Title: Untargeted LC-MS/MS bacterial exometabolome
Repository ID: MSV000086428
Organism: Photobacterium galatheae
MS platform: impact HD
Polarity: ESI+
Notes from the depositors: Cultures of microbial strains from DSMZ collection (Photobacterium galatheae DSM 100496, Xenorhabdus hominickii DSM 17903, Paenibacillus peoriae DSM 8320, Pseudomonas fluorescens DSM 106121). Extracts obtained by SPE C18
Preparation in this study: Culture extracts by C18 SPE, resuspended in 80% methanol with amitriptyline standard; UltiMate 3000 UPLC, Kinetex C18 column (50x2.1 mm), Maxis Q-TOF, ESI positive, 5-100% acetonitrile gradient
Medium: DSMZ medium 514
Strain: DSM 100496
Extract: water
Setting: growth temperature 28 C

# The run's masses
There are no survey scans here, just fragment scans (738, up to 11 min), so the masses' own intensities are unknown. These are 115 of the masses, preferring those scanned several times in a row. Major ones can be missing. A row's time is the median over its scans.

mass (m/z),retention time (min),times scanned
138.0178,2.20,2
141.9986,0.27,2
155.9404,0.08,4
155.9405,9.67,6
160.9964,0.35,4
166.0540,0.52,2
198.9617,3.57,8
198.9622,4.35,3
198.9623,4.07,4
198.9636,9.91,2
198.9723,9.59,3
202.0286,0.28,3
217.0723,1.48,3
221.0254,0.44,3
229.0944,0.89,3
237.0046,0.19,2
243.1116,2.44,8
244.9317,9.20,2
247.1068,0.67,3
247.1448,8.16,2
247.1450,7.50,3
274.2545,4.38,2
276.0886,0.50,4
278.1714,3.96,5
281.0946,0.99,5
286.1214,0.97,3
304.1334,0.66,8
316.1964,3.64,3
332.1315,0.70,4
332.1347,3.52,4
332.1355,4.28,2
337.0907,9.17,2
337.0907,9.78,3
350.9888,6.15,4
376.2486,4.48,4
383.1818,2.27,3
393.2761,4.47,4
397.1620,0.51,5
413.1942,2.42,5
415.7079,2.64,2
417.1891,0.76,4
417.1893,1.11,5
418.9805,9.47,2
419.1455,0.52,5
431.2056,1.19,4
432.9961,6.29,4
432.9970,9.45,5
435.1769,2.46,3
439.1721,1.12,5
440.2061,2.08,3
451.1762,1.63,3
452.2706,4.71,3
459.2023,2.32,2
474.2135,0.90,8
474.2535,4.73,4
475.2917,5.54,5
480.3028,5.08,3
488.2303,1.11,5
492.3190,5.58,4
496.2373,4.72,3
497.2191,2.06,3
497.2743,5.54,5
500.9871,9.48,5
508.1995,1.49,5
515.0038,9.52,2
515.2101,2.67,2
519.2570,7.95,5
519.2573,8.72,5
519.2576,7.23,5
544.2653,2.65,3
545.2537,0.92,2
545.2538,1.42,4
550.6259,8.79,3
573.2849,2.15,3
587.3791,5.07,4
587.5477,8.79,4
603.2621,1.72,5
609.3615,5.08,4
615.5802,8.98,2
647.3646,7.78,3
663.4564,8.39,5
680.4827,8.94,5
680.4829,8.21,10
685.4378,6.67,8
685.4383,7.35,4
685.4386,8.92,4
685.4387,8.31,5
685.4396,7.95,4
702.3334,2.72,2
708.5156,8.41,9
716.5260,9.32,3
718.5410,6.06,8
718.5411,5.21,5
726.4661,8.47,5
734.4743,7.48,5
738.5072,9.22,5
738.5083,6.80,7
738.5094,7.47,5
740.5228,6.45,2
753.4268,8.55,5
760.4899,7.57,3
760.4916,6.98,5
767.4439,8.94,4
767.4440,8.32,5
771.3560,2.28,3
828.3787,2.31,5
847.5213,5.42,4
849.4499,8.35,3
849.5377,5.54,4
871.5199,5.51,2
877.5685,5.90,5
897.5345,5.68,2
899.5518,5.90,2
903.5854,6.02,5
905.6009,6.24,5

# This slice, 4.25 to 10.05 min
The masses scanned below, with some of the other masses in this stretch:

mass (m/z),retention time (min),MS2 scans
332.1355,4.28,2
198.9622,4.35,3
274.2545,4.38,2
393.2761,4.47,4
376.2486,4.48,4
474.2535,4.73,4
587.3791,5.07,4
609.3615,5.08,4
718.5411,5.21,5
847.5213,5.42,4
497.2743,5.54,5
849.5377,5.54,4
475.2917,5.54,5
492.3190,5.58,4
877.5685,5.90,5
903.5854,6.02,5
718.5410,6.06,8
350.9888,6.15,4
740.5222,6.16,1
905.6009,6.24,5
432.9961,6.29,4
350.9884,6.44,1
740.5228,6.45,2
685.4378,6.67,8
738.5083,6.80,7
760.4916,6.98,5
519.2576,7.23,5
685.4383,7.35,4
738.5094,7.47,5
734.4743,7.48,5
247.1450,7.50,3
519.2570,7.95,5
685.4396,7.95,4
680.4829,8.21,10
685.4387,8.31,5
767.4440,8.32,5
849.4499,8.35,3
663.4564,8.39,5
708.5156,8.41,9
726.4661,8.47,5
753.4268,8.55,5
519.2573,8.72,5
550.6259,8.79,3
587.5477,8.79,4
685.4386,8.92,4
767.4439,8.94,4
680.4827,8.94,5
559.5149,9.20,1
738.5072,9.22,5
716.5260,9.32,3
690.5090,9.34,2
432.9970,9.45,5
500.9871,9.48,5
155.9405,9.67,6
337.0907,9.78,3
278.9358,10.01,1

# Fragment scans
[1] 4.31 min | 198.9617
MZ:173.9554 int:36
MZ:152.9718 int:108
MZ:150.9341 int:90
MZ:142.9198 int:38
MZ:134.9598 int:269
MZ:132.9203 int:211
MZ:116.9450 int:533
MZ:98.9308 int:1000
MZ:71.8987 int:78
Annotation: Reads as inorganic or metal-containing ion. Estimated probability 0.80.

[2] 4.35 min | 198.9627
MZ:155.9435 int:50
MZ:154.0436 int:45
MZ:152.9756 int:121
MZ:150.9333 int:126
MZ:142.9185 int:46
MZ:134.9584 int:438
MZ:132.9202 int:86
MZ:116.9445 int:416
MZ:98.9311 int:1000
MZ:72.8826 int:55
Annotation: Reads as inorganic or metal-containing ion. Estimated probability 0.80.

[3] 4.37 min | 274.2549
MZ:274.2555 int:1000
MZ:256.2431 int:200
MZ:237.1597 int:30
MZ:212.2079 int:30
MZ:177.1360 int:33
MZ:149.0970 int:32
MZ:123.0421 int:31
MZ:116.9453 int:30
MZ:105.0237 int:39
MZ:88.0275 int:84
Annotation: Losses from the precursor: H2O to 256.2431.

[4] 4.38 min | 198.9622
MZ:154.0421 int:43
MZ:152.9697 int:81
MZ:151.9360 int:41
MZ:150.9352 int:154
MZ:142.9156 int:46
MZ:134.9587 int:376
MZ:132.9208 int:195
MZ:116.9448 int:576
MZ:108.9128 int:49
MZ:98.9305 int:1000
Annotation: Reads as inorganic or metal-containing ion. Estimated probability 0.80.

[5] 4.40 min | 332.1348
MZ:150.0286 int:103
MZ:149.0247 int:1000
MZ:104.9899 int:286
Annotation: Ion formula probably C14H22NO8+. Estimated probability 0.51.
Fragment ions:
- m/z 149.0247 C8H5O3+

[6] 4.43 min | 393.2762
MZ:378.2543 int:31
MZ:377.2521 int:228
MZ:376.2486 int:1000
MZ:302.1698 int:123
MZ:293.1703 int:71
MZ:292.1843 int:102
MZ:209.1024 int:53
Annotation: Ranked ion formulas (unconfirmed): C22H37N2O4+ 0.70. Losses from the precursor: NH3 to 376.2486.

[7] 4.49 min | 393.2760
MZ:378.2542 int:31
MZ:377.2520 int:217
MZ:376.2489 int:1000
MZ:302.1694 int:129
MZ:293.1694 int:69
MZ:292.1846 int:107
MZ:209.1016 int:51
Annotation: Ranked ion formulas (unconfirmed): C22H37N2O4+ 0.80. If right, neutral C22H36N2O4, [M+H]+. Losses from the precursor: NH3 to 376.2489.

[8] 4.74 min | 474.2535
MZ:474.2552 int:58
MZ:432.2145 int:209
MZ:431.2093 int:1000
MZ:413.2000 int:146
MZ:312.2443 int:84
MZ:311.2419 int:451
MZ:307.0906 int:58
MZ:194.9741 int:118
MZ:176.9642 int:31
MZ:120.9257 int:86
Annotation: Ranked ion formulas (unconfirmed): C23H40NO7S+ 0.12.

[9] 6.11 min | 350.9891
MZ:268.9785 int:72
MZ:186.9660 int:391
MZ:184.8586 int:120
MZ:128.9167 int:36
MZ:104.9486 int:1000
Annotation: Reads as inorganic or metal-containing ion. Estimated probability 0.80.

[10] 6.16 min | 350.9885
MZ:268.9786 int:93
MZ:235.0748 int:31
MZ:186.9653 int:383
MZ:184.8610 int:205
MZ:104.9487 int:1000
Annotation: Reads as inorganic or metal-containing ion. Estimated probability 0.80.

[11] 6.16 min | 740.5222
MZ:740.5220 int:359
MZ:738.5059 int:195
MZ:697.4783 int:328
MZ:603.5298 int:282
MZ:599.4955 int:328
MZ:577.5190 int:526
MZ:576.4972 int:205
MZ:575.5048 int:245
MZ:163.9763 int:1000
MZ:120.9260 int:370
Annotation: Ion formula probably C39H76NNaO8P+. Estimated probability 0.80. Class: Glycerophospholipids.
Fragment ions:
- m/z 603.5298 C37H72NaO4+
- m/z 697.4783 C37H71NaO8P+
- m/z 740.5220 C39H76NNaO8P+ (precursor)

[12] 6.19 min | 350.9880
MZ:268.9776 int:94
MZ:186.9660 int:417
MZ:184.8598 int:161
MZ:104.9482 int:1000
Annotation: Reads as inorganic or metal-containing ion. Estimated probability 0.80.

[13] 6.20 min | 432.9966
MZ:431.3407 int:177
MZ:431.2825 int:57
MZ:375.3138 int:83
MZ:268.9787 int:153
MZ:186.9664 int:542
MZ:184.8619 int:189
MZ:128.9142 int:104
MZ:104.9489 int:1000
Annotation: Reads as inorganic or metal-containing ion. Estimated probability 0.80.

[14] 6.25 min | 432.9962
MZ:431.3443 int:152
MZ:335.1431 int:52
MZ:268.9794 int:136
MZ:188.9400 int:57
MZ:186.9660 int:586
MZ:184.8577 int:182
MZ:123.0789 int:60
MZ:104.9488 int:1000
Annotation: Reads as inorganic or metal-containing ion. Estimated probability 0.80.

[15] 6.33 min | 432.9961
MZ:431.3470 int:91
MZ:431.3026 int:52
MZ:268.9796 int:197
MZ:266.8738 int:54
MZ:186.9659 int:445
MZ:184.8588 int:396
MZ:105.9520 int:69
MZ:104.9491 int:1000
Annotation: Reads as inorganic or metal-containing ion. Estimated probability 0.80.

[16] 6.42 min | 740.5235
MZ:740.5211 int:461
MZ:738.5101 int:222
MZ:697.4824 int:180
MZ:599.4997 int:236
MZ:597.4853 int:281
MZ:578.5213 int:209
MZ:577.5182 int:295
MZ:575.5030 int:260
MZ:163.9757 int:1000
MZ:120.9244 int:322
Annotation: Tentatively the lipid PE 34:1 (C39H76NO8P, [M+Na]+). Estimated probability 0.66.
Fragment ions:
- m/z 163.9757 C3H3NO5P+
- m/z 599.4997 C37H68NaO4+
- m/z 697.4824 C37H71NaO8P+
- m/z 740.5211 C39H76NNaO8P+ (precursor)

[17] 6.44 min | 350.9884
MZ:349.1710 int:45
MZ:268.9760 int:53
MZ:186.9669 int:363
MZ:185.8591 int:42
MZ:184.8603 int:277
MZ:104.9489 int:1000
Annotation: Reads as inorganic or metal-containing ion. Estimated probability 0.80.

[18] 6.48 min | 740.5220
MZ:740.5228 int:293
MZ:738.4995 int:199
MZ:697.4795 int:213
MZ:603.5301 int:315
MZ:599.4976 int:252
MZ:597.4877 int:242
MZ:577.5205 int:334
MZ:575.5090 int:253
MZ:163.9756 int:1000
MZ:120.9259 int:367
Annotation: Tentatively the lipid PE 36:4 (C41H74NO8P, [M+H]+). Estimated probability 0.67.
Fragment ions:
- m/z 163.9756 C3H3NO5P+
- m/z 577.5205 C37H69O4+
- m/z 697.4795 C39H70O8P+
- m/z 740.5228 C41H75NO8P+ (precursor)

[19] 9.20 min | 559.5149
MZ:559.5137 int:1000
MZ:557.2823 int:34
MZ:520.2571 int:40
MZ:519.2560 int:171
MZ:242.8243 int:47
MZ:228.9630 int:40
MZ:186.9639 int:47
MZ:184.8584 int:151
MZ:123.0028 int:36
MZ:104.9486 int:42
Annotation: Reads as inorganic or metal-containing ion. Estimated probability 0.80.

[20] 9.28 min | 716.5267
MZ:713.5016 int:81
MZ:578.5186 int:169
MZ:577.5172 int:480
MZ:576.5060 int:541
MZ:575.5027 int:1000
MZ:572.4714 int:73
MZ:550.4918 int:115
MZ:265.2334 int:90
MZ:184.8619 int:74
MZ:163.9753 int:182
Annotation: Level 3: PE 34:2 | C39H74NO8P | [M+H]+.
Fragment ions:
- m/z 163.9753 C3H3NO5P+
- m/z 550.4918 C31H69NO4P+
- m/z 575.5027 C37H67O4+
- m/z 577.5172 C37H69O4+

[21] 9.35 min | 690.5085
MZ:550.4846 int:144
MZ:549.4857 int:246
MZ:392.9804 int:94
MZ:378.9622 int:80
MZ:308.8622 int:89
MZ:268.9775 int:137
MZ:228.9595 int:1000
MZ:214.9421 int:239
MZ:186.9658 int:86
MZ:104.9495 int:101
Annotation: Reads as inorganic or metal-containing ion. Estimated probability 0.80.

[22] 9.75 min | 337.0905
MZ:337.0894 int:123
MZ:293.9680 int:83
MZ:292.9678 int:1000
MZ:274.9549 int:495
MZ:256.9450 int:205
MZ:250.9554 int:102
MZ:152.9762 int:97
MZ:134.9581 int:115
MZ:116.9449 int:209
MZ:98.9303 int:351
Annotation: Reads as metal adduct ion. Estimated probability 0.56.

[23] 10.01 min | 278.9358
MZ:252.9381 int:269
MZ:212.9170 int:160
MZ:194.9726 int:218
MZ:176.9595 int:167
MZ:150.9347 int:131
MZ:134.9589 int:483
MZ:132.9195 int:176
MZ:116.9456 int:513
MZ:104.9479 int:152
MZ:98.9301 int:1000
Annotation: Reads as inorganic or metal-containing ion. Estimated probability 0.80.

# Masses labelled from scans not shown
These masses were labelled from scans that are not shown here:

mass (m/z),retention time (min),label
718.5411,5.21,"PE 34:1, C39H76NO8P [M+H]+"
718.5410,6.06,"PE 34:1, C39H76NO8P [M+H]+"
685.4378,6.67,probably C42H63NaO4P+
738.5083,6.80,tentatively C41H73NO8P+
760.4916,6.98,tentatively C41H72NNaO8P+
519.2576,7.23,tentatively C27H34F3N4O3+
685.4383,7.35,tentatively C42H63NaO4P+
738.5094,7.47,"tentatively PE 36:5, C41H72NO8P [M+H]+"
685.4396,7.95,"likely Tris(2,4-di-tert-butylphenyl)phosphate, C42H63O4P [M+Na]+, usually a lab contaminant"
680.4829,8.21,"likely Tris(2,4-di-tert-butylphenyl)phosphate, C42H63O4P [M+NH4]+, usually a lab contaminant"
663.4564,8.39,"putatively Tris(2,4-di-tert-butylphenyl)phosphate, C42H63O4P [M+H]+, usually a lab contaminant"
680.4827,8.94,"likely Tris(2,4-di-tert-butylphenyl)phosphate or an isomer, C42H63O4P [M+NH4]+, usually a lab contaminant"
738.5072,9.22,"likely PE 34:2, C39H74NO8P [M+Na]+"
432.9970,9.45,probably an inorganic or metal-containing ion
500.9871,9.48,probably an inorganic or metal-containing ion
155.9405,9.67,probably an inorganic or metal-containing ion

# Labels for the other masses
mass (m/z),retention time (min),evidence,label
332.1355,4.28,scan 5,tentatively C14H22NO8+
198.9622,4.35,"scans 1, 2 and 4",probably an inorganic or metal-containing ion
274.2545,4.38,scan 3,unassigned
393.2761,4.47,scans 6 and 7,unassigned
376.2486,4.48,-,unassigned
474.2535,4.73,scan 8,unassigned
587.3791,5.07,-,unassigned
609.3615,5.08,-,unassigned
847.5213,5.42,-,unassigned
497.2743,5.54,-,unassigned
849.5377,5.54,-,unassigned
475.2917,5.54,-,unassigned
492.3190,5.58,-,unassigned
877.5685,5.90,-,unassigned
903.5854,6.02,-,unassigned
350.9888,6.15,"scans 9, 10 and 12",probably an inorganic or metal-containing ion
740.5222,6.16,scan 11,tentatively C39H76NNaO8P+
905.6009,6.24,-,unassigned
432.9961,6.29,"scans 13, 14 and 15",probably an inorganic or metal-containing ion
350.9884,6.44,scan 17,probably an inorganic or metal-containing ion
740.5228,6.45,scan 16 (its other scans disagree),"tentatively PE 34:1, C39H76NO8P [M+Na]+"
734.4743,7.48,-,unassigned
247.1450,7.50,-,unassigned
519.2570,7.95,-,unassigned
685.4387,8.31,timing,"probably [M+Na]+ of the molecule that gives 663.4564 (putatively Tris(2,4-di-tert-butylphenyl)phosphate), usually a lab contaminant"
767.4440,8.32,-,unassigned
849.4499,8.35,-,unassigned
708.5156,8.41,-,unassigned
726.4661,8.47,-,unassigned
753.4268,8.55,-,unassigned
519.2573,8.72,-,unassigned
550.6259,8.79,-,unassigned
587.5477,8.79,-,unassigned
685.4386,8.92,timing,"probably [M+Na]+ of the molecule that gives 680.4827 (likely Tris(2,4-di-tert-butylphenyl)phosphate or an isomer), usually a lab contaminant"
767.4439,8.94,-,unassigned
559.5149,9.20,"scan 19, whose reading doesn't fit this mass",unassigned
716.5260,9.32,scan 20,"PE 34:2, C39H74NO8P [M+H]+"
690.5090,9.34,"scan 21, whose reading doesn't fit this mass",unassigned
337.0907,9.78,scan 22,probably a metal adduct ion
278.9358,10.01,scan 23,probably an inorganic or metal-containing ion

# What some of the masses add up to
- At 8.39 min, 2 masses probably come from one molecule, putatively Tris(2,4-di-tert-butylphenyl)phosphate (C42H63O4P), usually a lab contaminant: 663.4564 [M+H]+ and 685.4387 [M+Na]+.
- At 8.94 min, 2 masses probably come from one molecule, likely Tris(2,4-di-tert-butylphenyl)phosphate or an isomer (C42H63O4P), usually a lab contaminant: 680.4827 [M+NH4]+ and 685.4386 [M+Na]+.